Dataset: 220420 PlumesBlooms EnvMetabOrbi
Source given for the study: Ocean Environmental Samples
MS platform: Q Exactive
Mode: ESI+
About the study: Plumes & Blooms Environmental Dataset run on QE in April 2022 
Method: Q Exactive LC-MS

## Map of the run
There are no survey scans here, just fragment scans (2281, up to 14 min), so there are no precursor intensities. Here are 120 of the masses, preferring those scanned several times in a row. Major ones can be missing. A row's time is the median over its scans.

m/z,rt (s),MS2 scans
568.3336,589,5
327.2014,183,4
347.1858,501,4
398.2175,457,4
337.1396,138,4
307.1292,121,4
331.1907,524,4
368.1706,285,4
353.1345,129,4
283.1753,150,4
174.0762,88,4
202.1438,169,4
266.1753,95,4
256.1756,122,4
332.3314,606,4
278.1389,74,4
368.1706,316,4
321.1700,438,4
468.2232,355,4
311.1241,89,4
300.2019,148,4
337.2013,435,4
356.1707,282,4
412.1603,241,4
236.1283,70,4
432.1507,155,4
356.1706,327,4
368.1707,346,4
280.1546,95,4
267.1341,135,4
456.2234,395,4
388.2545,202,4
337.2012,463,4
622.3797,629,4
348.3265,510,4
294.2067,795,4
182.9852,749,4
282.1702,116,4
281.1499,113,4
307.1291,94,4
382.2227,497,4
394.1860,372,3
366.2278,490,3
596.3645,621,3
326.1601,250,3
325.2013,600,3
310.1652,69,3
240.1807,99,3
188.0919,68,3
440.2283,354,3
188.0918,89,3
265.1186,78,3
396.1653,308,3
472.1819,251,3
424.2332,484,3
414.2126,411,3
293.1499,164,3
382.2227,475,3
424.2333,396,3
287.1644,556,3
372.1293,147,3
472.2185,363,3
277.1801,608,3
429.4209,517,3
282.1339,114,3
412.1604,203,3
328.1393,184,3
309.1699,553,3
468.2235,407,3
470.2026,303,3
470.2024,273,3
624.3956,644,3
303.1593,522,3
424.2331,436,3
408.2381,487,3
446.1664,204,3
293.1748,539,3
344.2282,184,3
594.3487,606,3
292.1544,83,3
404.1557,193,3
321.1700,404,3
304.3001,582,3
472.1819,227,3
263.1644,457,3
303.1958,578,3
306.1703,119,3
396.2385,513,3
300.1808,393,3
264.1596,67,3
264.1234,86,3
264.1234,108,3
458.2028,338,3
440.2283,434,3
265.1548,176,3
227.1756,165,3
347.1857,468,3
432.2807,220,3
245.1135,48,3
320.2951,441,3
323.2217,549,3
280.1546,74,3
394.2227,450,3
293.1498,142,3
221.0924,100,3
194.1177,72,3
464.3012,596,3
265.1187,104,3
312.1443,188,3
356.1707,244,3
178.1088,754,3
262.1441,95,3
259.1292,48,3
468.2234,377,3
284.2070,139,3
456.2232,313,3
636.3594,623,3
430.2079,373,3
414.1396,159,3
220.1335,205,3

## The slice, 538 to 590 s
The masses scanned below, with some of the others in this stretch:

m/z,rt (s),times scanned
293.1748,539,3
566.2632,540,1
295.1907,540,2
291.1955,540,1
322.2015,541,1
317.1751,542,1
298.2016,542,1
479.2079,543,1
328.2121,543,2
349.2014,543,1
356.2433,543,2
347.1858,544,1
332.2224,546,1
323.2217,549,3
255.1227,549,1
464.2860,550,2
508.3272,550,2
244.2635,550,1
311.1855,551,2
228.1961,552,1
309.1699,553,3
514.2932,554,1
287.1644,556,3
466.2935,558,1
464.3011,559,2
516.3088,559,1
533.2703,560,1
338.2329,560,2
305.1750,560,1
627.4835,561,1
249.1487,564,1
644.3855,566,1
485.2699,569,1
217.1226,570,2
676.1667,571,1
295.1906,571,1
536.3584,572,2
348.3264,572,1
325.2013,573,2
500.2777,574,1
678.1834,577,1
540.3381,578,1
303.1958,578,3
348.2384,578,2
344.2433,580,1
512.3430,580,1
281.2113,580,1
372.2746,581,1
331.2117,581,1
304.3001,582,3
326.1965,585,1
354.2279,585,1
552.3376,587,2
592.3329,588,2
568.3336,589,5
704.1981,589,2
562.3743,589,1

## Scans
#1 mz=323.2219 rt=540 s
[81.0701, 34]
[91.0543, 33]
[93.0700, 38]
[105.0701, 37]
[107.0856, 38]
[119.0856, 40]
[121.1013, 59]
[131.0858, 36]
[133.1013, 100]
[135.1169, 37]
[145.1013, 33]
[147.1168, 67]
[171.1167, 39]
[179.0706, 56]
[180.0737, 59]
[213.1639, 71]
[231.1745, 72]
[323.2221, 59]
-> Ion formula C19H31O4+; adduct and structure open. (p = 1.00).
Assigned peaks: m/z 81.0701 C6H9+; m/z 91.0543 C7H7+; m/z 93.0700 C7H9+; m/z 105.0701 C8H9+; m/z 107.0856 C8H11+; m/z 119.0856 C9H11+; m/z 121.1013 C9H13+; m/z 131.0858 C10H11+ (loss of C9H20O4); m/z 133.1013 C10H13+ (loss of C9H18O4); m/z 135.1169 C10H15+ (loss of C9H16O4); m/z 145.1013 C11H13+ (loss of C8H18O4); m/z 147.1168 C11H15+ (loss of C8H16O4); m/z 171.1167 C13H15+; m/z 179.0706 C10H11O3+ (loss of C9H20O); m/z 213.1639 C16H21+; m/z 231.1745 C16H23O+ (loss of C3H8O3); m/z 323.2221 C19H31O4+ (precursor)

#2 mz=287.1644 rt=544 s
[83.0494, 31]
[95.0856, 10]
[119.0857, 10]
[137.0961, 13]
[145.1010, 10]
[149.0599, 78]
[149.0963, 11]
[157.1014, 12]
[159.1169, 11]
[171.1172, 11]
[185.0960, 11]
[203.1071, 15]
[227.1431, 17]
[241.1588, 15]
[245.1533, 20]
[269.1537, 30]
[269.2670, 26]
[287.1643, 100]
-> Ion formula C18H23O3+; adduct and structure open. (p = 1.00).
Assigned peaks: m/z 83.0494 C5H7O+; m/z 95.0856 C7H11+ (loss of C11H12O3); m/z 119.0857 C9H11+ (loss of C9H12O3); m/z 137.0961 C9H13O+ (loss of C9H10O2); m/z 145.1010 C11H13+ (loss of C7H10O3); m/z 149.0599 C9H9O2+ (loss of C9H14O); m/z 149.0963 C10H13O+ (loss of C8H10O2); m/z 157.1014 C12H13+ (loss of C6H10O3); m/z 159.1169 C12H15+ (loss of C6H8O3); m/z 171.1172 C13H15+ (loss of C5H8O3); m/z 185.0960 C13H13O+ (loss of C5H10O2); m/z 203.1071 C13H15O2+ (loss of C5H8O); m/z 227.1431 C16H19O+ (loss of C2H4O2); m/z 241.1588 C17H21O+ (loss of CH2O2); m/z 245.1533 C16H21O2+ (loss of C2H2O); m/z 269.1537 C18H21O2+ (loss of H2O); m/z 287.1643 C18H23O3+ (precursor)

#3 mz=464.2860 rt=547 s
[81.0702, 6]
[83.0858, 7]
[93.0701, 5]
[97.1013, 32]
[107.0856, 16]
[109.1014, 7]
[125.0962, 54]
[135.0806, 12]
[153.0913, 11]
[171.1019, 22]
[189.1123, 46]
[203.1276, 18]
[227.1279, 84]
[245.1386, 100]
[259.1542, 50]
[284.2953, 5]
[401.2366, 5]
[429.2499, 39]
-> Likely formula C22H38O9 ([M+NH4]+, ion C22H42NO9+). (p = 0.99).
Possible structures for C22H38O9 [M+NH4]+ (probability): COC(=O)CCCCCCCC(=O)OCC(O)COC(=O)CCCCCCCC(=O)O (in silico) (0.05); COC(=O)CCCCCCCC(=O)OC(CO)COC(=O)CCCCCCCC(=O)O (in silico) (0.04); COC(=O)CCCCCCCC(=O)OCC(CO)OC(=O)CCCCCCCC(=O)O (in silico) (0.04); something else (0.87)
Assigned peaks: m/z 81.0702 C6H9+; m/z 83.0858 C6H11+; m/z 93.0701 C7H9+; m/z 97.1013 C7H13+; m/z 107.0856 C8H11+; m/z 109.1014 C8H13+; m/z 125.0962 C8H13O+; m/z 135.0806 C9H11O+; m/z 153.0913 C9H13O2+; m/z 171.1019 C9H15O3+; m/z 189.1123 C9H17O4+; m/z 203.1276 C10H19O4+; m/z 227.1279 C12H19O4+; m/z 245.1386 C12H21O5+; m/z 259.1542 C13H23O5+; m/z 284.2953 C18H38NO+ (loss of C4H4O8); m/z 429.2499 C22H37O8+ (loss of H2O + NH3)

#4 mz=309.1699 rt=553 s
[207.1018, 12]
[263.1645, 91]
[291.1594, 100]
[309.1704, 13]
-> Ion formula C17H25O5+; adduct and structure open. (p = 1.00).
Assigned peaks: m/z 207.1018 C12H15O3+ (loss of C5H10O2); m/z 263.1645 C16H23O3+ (loss of CH2O2); m/z 291.1594 C17H23O4+ (loss of H2O); m/z 309.1704 C17H25O5+ (precursor)

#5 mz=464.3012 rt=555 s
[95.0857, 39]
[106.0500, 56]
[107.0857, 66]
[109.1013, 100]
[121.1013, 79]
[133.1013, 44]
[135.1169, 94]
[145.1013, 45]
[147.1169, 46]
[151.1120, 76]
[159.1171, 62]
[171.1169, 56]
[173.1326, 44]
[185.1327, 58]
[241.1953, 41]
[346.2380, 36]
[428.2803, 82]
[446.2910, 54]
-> Ion formula C26H42NO6+; adduct and structure open. (p = 1.00).
Assigned peaks: m/z 95.0857 C7H11+; m/z 106.0500 C3H8NO3+; m/z 107.0857 C8H11+; m/z 109.1013 C8H13+; m/z 121.1013 C9H13+; m/z 133.1013 C10H13+; m/z 135.1169 C10H15+; m/z 145.1013 C11H13+; m/z 147.1169 C11H15+; m/z 151.1120 C10H15O+; m/z 159.1171 C12H15+; m/z 171.1169 C13H15+; m/z 173.1326 C13H17+; m/z 185.1327 C14H17+; m/z 241.1953 C18H25+; m/z 346.2380 C21H32NO3+ (loss of C5H10O3); m/z 428.2803 C26H38NO4+ (loss of 2 H2O); m/z 446.2910 C26H40NO5+ (loss of H2O)

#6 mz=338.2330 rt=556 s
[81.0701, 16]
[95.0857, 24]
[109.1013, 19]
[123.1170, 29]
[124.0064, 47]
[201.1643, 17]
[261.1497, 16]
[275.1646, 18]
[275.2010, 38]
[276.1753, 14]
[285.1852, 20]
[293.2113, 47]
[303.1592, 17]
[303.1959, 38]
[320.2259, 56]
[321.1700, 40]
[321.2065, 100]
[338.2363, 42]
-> Ion formula C19H32NO4+; adduct and structure open. (p = 0.99).
Assigned peaks: m/z 81.0701 C6H9+; m/z 95.0857 C7H11+; m/z 109.1013 C8H13+; m/z 123.1170 C9H15+; m/z 201.1643 C15H21+ (loss of C4H11NO4); m/z 261.1497 C16H21O3+; m/z 275.1646 C17H23O3+; m/z 275.2010 C18H27O2+ (loss of CH5NO2); m/z 285.1852 C19H25O2+ (loss of 2 H2O + NH3); m/z 293.2113 C18H29O3+ (loss of CH3NO); m/z 303.1959 C19H27O3+ (loss of H2O + NH3); m/z 321.2065 C19H29O4+ (loss of NH3); m/z 338.2363 C19H32NO4+ (precursor)

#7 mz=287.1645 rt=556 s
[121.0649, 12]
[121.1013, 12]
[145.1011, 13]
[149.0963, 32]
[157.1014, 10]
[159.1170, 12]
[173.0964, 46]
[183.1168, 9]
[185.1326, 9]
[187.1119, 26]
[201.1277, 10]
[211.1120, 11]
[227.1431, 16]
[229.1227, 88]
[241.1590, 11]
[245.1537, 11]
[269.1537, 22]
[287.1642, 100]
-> Ion formula C18H23O3+; adduct and structure open. (p = 1.00).
Assigned peaks: m/z 121.0649 C8H9O+ (loss of C10H14O2); m/z 121.1013 C9H13+ (loss of C9H10O3); m/z 145.1011 C11H13+ (loss of C7H10O3); m/z 149.0963 C10H13O+ (loss of C8H10O2); m/z 157.1014 C12H13+ (loss of C6H10O3); m/z 159.1170 C12H15+ (loss of C6H8O3); m/z 173.0964 C12H13O+ (loss of C6H10O2); m/z 183.1168 C14H15+ (loss of C4H8O3); m/z 185.1326 C14H17+ (loss of C4H6O3); m/z 187.1119 C13H15O+ (loss of C5H8O2); m/z 201.1277 C14H17O+ (loss of C4H6O2); m/z 211.1120 C15H15O+ (loss of C3H8O2); m/z 227.1431 C16H19O+ (loss of C2H4O2); m/z 229.1227 C15H17O2+ (loss of C3H6O); m/z 241.1590 C17H21O+ (loss of CH2O2); m/z 245.1537 C16H21O2+ (loss of C2H2O); m/z 269.1537 C18H21O2+ (loss of H2O); m/z 287.1642 C18H23O3+ (precursor)

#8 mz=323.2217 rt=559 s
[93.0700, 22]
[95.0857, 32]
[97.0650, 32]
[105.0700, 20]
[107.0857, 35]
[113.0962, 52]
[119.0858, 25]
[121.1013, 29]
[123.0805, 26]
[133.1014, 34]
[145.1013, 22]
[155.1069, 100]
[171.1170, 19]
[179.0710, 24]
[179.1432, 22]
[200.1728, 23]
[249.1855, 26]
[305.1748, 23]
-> Best ion formula, uncertain: C19H31O4+. (p = 0.80).
Assigned peaks: m/z 93.0700 C7H9+; m/z 95.0857 C7H11+; m/z 97.0650 C6H9O+; m/z 105.0700 C8H9+; m/z 107.0857 C8H11+; m/z 113.0962 C7H13O+; m/z 119.0858 C9H11+; m/z 121.1013 C9H13+; m/z 123.0805 C8H11O+; m/z 133.1014 C10H13+ (loss of C9H18O4); m/z 145.1013 C11H13+ (loss of C8H18O4); m/z 155.1069 C9H15O2+ (loss of C10H16O2); m/z 171.1170 C13H15+; m/z 179.0710 C10H11O3+ (loss of C9H20O); m/z 179.1432 C12H19O+ (loss of C7H12O3); m/z 249.1855 C16H25O2+ (loss of C3H6O2)

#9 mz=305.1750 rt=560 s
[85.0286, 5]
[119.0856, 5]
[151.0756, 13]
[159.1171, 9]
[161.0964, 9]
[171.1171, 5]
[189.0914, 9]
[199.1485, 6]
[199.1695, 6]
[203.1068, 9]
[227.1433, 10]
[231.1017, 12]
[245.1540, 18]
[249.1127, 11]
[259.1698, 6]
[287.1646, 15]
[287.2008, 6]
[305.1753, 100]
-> Ion formula C18H25O4+; adduct and structure open. (p = 1.00).
Assigned peaks: m/z 85.0286 C4H5O2+; m/z 119.0856 C9H11+ (loss of C9H14O4); m/z 151.0756 C9H11O2+ (loss of C9H14O2); m/z 159.1171 C12H15+ (loss of C6H10O4); m/z 161.0964 C11H13O+ (loss of C7H12O3); m/z 171.1171 C13H15+ (loss of C5H10O4); m/z 189.0914 C12H13O2+ (loss of C6H12O2); m/z 199.1485 C15H19+ (loss of C3H6O4); m/z 203.1068 C13H15O2+ (loss of C5H10O2); m/z 227.1433 C16H19O+ (loss of C2H6O3); m/z 231.1017 C14H15O3+ (loss of C4H10O); m/z 245.1540 C16H21O2+ (loss of C2H4O2); m/z 249.1127 C14H17O4+ (loss of C4H8); m/z 259.1698 C17H23O2+ (loss of CH2O2); m/z 287.1646 C18H23O3+ (loss of H2O); m/z 305.1753 C18H25O4+ (precursor)

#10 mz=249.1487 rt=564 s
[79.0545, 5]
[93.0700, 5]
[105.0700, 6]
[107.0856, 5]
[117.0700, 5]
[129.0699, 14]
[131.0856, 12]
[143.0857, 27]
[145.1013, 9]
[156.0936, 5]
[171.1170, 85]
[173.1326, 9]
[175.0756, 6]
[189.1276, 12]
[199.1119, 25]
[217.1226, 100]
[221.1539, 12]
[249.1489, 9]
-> Ion formula C15H21O3+; adduct and structure open. (p = 1.00).
Assigned peaks: m/z 79.0545 C6H7+ (loss of C9H14O3); m/z 93.0700 C7H9+ (loss of C8H12O3); m/z 105.0700 C8H9+ (loss of C7H12O3); m/z 107.0856 C8H11+ (loss of C7H10O3); m/z 117.0700 C9H9+ (loss of C6H12O3); m/z 129.0699 C10H9+ (loss of C5H12O3); m/z 131.0856 C10H11+ (loss of C5H10O3); m/z 143.0857 C11H11+ (loss of C4H10O3); m/z 145.1013 C11H13+ (loss of C4H8O3); m/z 171.1170 C13H15+ (loss of C2H6O3); m/z 173.1326 C13H17+ (loss of C2H4O3); m/z 175.0756 C11H11O2+ (loss of C4H10O); m/z 189.1276 C13H17O+ (loss of C2H4O2); m/z 199.1119 C14H15O+; m/z 217.1226 C14H17O2+ (loss of CH4O); m/z 221.1539 C14H21O2+ (loss of CO); m/z 249.1489 C15H21O3+ (precursor)

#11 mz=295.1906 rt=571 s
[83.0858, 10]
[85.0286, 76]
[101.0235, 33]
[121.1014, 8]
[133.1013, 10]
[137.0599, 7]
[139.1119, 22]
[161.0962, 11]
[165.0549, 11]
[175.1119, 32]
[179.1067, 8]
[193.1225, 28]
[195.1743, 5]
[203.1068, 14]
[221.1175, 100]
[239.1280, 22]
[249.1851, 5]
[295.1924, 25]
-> Likely formula C17H26O4 ([M+H]+, ion C17H27O4+). (p = 0.87).
Assigned peaks: m/z 83.0858 C6H11+; m/z 85.0286 C4H5O2+; m/z 101.0235 C4H5O3+ (loss of C13H22O); m/z 121.1014 C9H13+ (loss of C8H14O4); m/z 133.1013 C10H13+ (loss of C7H14O4); m/z 137.0599 C8H9O2+ (loss of C9H18O2); m/z 139.1119 C9H15O+ (loss of C8H12O3); m/z 161.0962 C11H13O+ (loss of C6H14O3); m/z 165.0549 C9H9O3+ (loss of C8H18O); m/z 175.1119 C12H15O+ (loss of C5H12O3); m/z 179.1067 C11H15O2+ (loss of C6H12O2); m/z 193.1225 C12H17O2+ (loss of C5H10O2); m/z 195.1743 C13H23O+ (loss of C4H4O3); m/z 221.1175 C13H17O3+ (loss of C4H10O); m/z 239.1280 C13H19O4+ (loss of C4H8); m/z 249.1851 C16H25O2+ (loss of CH2O2); m/z 295.1924 C17H27O4+ (precursor)

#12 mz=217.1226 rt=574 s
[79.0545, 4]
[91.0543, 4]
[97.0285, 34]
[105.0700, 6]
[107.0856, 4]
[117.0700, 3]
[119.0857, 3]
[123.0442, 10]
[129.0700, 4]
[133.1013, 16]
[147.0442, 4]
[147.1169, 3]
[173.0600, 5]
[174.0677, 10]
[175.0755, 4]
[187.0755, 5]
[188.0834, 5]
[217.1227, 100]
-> Ion formula C14H17O2+; adduct and structure open. (p = 1.00).
Assigned peaks: m/z 79.0545 C6H7+ (loss of C8H10O2); m/z 91.0543 C7H7+ (loss of C7H10O2); m/z 97.0285 C5H5O2+ (loss of C9H12); m/z 105.0700 C8H9+ (loss of C6H8O2); m/z 107.0856 C8H11+ (loss of C6H6O2); m/z 117.0700 C9H9+ (loss of C5H8O2); m/z 119.0857 C9H11+ (loss of C5H6O2); m/z 123.0442 C7H7O2+ (loss of C7H10); m/z 129.0700 C10H9+ (loss of C4H8O2); m/z 133.1013 C10H13+ (loss of C4H4O2); m/z 147.0442 C9H7O2+ (loss of C5H10); m/z 147.1169 C11H15+ (loss of C3H2O2); m/z 173.0600 C11H9O2+ (loss of C3H8); m/z 174.0677 C11H10O2+•; m/z 175.0755 C11H11O2+ (loss of C3H6); m/z 187.0755 C12H11O2+ (loss of C2H6); m/z 188.0834 C12H12O2+•; m/z 217.1227 C14H17O2+ (precursor)

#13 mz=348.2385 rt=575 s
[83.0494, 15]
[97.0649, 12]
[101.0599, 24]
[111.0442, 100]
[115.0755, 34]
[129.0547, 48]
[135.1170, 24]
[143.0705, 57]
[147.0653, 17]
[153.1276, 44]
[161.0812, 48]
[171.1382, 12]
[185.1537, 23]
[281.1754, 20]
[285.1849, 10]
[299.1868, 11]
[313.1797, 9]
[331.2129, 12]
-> Likely formula C17H30O6 ([M+NH4]+, ion C17H34NO6+). (p = 0.99).
Assigned peaks: m/z 83.0494 C5H7O+; m/z 97.0649 C6H9O+; m/z 101.0599 C5H9O2+; m/z 111.0442 C6H7O2+; m/z 115.0755 C6H11O2+; m/z 129.0547 C6H9O3+; m/z 135.1170 C10H15+; m/z 143.0705 C7H11O3+; m/z 147.0653 C6H11O4+; m/z 153.1276 C10H17O+ (loss of C7H17NO5); m/z 161.0812 C7H13O4+ (loss of C10H21NO2); m/z 171.1382 C10H19O2+ (loss of C7H15NO4); m/z 185.1537 C11H21O2+ (loss of C6H13NO4); m/z 281.1754 C16H25O4+; m/z 331.2129 C17H31O6+ (loss of NH3)

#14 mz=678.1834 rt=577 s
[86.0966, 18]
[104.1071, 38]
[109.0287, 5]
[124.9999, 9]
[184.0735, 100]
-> Fragments with one fitting formula: 109.0287 C6H5O2+, 104.1071 C5H14NO+, 86.0966 C5H12N+. Often a marker: 104.1071 (choline); isomers are possible.

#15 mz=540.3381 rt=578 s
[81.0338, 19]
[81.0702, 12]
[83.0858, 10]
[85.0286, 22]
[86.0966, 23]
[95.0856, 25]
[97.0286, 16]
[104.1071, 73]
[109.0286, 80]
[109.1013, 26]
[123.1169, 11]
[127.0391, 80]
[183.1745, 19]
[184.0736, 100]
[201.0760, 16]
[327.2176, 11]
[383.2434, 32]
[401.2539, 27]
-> Fragments with one fitting formula: 127.0391 C6H7O3+, 123.1169 C9H15+, 109.1013 C8H13+, 109.0286 C6H5O2+, 104.1071 C5H14NO+, 97.0286 C5H5O2+, 95.0856 C7H11+, 86.0966 C5H12N+, 85.0286 C4H5O2+, 83.0858 C6H11+, 81.0702 C6H9+, 81.0338 C5H5O+. Often a marker: 104.1071 (choline); isomers are possible.

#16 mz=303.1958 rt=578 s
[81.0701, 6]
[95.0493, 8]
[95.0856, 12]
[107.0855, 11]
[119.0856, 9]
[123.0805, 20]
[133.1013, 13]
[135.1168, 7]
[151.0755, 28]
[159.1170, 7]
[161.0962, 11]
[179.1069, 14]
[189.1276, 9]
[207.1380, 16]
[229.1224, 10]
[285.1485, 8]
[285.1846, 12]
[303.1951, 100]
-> Ion formula C19H27O3+; adduct and structure open. May be an in-source fragment. (p = 1.00).
Assigned peaks: m/z 81.0701 C6H9+; m/z 95.0493 C6H7O+; m/z 95.0856 C7H11+; m/z 107.0855 C8H11+ (loss of C11H16O3); m/z 119.0856 C9H11+ (loss of C10H16O3); m/z 123.0805 C8H11O+ (loss of C11H16O2); m/z 133.1013 C10H13+ (loss of C9H14O3); m/z 135.1168 C10H15+ (loss of C9H12O3); m/z 151.0755 C9H11O2+ (loss of C10H16O); m/z 159.1170 C12H15+ (loss of C7H12O3); m/z 161.0962 C11H13O+ (loss of C8H14O2); m/z 179.1069 C11H15O2+ (loss of C8H12O); m/z 189.1276 C13H17O+ (loss of C6H10O2); m/z 207.1380 C13H19O2+ (loss of C6H8O); m/z 229.1224 C15H17O2+ (loss of C4H10O); m/z 285.1846 C19H25O2+ (loss of H2O); m/z 303.1951 C19H27O3+ (precursor)

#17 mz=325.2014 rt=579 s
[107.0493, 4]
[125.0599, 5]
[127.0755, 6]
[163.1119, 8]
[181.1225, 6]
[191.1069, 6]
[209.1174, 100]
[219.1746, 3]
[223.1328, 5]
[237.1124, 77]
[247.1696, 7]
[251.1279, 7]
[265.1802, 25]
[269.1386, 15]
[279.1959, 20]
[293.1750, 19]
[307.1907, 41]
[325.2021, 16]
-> Ion formula C18H29O5+; adduct and structure open. (p = 0.97).
Assigned peaks: m/z 125.0599 C7H9O2+; m/z 127.0755 C7H11O2+ (loss of C11H18O3); m/z 163.1119 C11H15O+ (loss of C7H14O4); m/z 181.1225 C11H17O2+ (loss of C7H12O3); m/z 191.1069 C12H15O2+ (loss of C6H14O3); m/z 209.1174 C12H17O3+ (loss of C6H12O2); m/z 223.1328 C13H19O3+ (loss of C5H10O2); m/z 237.1124 C13H17O4+ (loss of C5H12O); m/z 247.1696 C16H23O2+ (loss of C2H6O3); m/z 251.1279 C14H19O4+ (loss of C4H10O); m/z 265.1802 C16H25O3+ (loss of C2H4O2); m/z 269.1386 C14H21O5+ (loss of C4H8); m/z 279.1959 C17H27O3+ (loss of CH2O2); m/z 293.1750 C17H25O4+ (loss of CH4O); m/z 307.1907 C18H27O4+ (loss of H2O); m/z 325.2021 C18H29O5+ (precursor)

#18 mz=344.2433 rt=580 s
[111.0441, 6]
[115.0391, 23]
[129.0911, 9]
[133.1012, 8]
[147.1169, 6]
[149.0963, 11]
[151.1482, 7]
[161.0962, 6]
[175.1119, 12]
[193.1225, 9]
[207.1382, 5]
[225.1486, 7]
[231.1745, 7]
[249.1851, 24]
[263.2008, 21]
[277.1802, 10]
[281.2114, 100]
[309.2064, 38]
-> Ion formula C18H34NO5+; adduct and structure open. (p = 1.00).
Assigned peaks: m/z 111.0441 C6H7O2+; m/z 115.0391 C5H7O3+; m/z 129.0911 C7H13O2+; m/z 133.1012 C10H13+; m/z 147.1169 C11H15+; m/z 149.0963 C10H13O+; m/z 151.1482 C11H19+ (loss of C7H15NO5); m/z 161.0962 C11H13O+; m/z 175.1119 C12H15O+; m/z 225.1486 C13H21O3+ (loss of C5H13NO2); m/z 231.1745 C16H23O+; m/z 249.1851 C16H25O2+; m/z 263.2008 C17H27O2+; m/z 277.1802 C17H25O3+; m/z 281.2114 C17H29O3+ (loss of CH5NO2); m/z 309.2064 C18H29O4+ (loss of H2O + NH3)

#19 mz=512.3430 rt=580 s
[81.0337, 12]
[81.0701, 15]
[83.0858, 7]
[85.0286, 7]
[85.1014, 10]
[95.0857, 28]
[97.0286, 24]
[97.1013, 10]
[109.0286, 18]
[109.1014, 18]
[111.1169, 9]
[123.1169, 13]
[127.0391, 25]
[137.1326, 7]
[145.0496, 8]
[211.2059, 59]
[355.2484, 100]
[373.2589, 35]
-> Fragments with one fitting formula: 145.0496 C6H9O4+, 137.1326 C10H17+, 127.0391 C6H7O3+, 123.1169 C9H15+, 111.1169 C8H15+, 109.1014 C8H13+, 109.0286 C6H5O2+, 97.1013 C7H13+, 97.0286 C5H5O2+, 95.0857 C7H11+, 85.1014 C6H13+, 85.0286 C4H5O2+, 83.0858 C6H11+, 81.0701 C6H9+, 81.0337 C5H5O+.

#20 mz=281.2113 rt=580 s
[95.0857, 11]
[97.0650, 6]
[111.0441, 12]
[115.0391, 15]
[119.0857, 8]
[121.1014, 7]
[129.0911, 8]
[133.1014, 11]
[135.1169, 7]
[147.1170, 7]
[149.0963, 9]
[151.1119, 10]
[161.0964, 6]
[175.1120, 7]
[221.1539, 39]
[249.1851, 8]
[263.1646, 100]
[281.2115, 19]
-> Ion formula C17H29O3+; adduct and structure open.

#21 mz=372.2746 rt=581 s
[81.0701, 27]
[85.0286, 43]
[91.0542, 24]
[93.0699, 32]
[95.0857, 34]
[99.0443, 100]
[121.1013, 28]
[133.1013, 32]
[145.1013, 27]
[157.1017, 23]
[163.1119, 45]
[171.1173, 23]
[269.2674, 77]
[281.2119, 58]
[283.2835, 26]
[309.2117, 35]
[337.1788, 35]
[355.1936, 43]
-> Best ion formula, uncertain: C20H38NO5+. (p = 0.81).
Assigned peaks: m/z 81.0701 C6H9+; m/z 85.0286 C4H5O2+; m/z 91.0542 C7H7+; m/z 93.0699 C7H9+; m/z 95.0857 C7H11+; m/z 99.0443 C5H7O2+; m/z 121.1013 C9H13+; m/z 133.1013 C10H13+; m/z 145.1013 C11H13+; m/z 157.1017 C12H13+; m/z 163.1119 C11H15O+; m/z 171.1173 C13H15+; m/z 281.2119 C17H29O3+ (loss of C3H9NO2)

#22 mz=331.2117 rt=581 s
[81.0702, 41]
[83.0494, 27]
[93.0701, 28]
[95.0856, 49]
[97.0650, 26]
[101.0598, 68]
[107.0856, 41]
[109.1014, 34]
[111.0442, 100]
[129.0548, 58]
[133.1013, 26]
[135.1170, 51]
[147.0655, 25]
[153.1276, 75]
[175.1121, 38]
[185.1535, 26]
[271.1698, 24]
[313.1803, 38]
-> Appears at about the same time as scan 13, and the two masses fit one molecule, C17H30O6, as [M+NH4]+ there and [M+H]+ here. So this ion is probably C17H31O6+.
Assigned peaks: m/z 81.0702 C6H9+; m/z 83.0494 C5H7O+; m/z 93.0701 C7H9+; m/z 95.0856 C7H11+; m/z 97.0650 C6H9O+; m/z 101.0598 C5H9O2+; m/z 107.0856 C8H11+; m/z 109.1014 C8H13+; m/z 111.0442 C6H7O2+; m/z 129.0548 C6H9O3+; m/z 133.1013 C10H13+; m/z 135.1170 C10H15+ (loss of C7H16O6); m/z 147.0655 C6H11O4+ (loss of C11H20O2); m/z 153.1276 C10H17O+ (loss of C7H14O5); m/z 175.1121 C12H15O+; m/z 185.1535 C11H21O2+ (loss of C6H10O4)

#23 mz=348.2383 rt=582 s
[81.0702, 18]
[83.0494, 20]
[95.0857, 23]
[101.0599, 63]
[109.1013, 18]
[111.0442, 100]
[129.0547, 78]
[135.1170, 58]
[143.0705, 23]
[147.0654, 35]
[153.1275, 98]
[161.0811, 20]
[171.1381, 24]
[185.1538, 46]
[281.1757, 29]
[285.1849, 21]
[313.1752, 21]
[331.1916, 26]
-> Likely formula C17H30O6 ([M+NH4]+, ion C17H34NO6+). (p = 0.96).
Assigned peaks: m/z 81.0702 C6H9+; m/z 83.0494 C5H7O+; m/z 95.0857 C7H11+; m/z 101.0599 C5H9O2+; m/z 109.1013 C8H13+; m/z 111.0442 C6H7O2+; m/z 129.0547 C6H9O3+; m/z 135.1170 C10H15+; m/z 143.0705 C7H11O3+; m/z 147.0654 C6H11O4+; m/z 153.1275 C10H17O+ (loss of C7H17NO5); m/z 161.0811 C7H13O4+ (loss of C10H21NO2); m/z 171.1381 C10H19O2+ (loss of C7H15NO4); m/z 185.1538 C11H21O2+ (loss of C6H13NO4); m/z 281.1757 C16H25O4+

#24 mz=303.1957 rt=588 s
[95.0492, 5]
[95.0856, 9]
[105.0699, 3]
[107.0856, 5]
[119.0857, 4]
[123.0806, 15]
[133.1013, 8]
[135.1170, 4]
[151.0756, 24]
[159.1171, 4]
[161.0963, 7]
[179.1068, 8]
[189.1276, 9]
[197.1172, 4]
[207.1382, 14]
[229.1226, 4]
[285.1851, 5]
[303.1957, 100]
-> Ion formula C19H27O3+; adduct and structure open. (p = 1.00).
Assigned peaks: m/z 95.0492 C6H7O+; m/z 95.0856 C7H11+; m/z 105.0699 C8H9+ (loss of C11H18O3); m/z 107.0856 C8H11+ (loss of C11H16O3); m/z 119.0857 C9H11+ (loss of C10H16O3); m/z 123.0806 C8H11O+ (loss of C11H16O2); m/z 133.1013 C10H13+ (loss of C9H14O3); m/z 135.1170 C10H15+ (loss of C9H12O3); m/z 151.0756 C9H11O2+ (loss of C10H16O); m/z 159.1171 C12H15+ (loss of C7H12O3); m/z 161.0963 C11H13O+ (loss of C8H14O2); m/z 179.1068 C11H15O2+ (loss of C8H12O); m/z 189.1276 C13H17O+ (loss of C6H10O2); m/z 197.1172 C11H17O3+ (loss of C8H10); m/z 207.1382 C13H19O2+ (loss of C6H8O); m/z 229.1226 C15H17O2+ (loss of C4H10O); m/z 285.1851 C19H25O2+ (loss of H2O); m/z 303.1957 C19H27O3+ (precursor)

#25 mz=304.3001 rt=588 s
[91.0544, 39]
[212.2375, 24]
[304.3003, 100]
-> Benzododecinium, CCCCCCCCCCCC[N+](C)(C)Cc1ccccc1 or a close isomer (C21H38N, [M]+). (p = 0.97).
Assigned peaks: m/z 91.0544 C7H7+; m/z 212.2375 C14H30N+ (loss of C7H8); m/z 304.3003 C21H38N+ (precursor)

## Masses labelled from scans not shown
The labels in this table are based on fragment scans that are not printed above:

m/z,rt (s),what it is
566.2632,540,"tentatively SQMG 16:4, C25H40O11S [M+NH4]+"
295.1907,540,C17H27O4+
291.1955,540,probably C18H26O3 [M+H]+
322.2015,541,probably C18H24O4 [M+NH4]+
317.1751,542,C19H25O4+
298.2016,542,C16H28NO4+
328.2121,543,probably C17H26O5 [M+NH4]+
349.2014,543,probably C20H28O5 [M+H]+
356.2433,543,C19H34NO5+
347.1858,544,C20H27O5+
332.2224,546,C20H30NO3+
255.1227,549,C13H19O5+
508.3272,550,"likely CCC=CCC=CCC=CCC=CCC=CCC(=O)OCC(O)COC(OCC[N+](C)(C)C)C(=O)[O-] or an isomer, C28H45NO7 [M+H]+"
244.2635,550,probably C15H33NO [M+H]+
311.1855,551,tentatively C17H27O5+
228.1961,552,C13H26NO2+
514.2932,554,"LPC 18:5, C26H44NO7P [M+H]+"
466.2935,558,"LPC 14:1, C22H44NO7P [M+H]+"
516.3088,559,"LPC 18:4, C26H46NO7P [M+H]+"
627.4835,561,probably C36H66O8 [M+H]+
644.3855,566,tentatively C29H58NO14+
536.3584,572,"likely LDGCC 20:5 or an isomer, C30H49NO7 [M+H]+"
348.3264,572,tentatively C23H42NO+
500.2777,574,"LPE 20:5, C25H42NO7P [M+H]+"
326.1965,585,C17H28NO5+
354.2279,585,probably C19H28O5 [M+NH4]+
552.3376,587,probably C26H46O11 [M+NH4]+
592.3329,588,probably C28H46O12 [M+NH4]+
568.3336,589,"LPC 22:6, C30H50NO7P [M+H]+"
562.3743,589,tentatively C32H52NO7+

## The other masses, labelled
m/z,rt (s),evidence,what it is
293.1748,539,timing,probably [M+H-H2O]+ of the molecule that gives 328.2121 (C17H26O5)
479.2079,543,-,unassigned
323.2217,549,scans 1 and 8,C19H31O4+
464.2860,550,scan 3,probably C22H38O9 [M+NH4]+
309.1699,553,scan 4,C17H25O5+
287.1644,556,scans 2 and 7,C18H23O3+
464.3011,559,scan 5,C26H42NO6+
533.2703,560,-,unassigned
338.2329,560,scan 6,C19H32NO4+
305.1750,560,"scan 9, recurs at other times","C18H25O4+ (perhaps background, or a peak's tail)"
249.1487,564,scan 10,C15H21O3+
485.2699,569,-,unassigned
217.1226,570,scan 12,C14H17O2+
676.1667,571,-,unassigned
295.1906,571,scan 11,probably C17H26O4 [M+H]+
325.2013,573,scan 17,C18H29O5+
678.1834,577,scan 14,unassigned
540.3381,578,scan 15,unassigned
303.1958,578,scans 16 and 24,C19H27O3+
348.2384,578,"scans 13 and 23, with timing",probably [M+NH4]+ of the molecule that gives 331.2117 (C17H30O6)
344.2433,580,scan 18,C18H34NO5+
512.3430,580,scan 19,unassigned
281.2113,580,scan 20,probably C17H29O3+
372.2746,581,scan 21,tentatively C20H38NO5+
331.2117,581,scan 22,probably C17H30O6 [M+H]+
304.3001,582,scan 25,"Benzododecinium or an isomer, C21H38N [M]+, usually a lab contaminant"
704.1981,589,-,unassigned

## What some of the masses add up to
- At 543 s, 2 masses probably come from one molecule, C17H26O5: 328.2121 [M+NH4]+ and 293.1748 [M+H-H2O]+.
- At 581 s, 2 masses probably come from one molecule, C17H30O6: 331.2117 [M+H]+ and 348.2384 [M+NH4]+.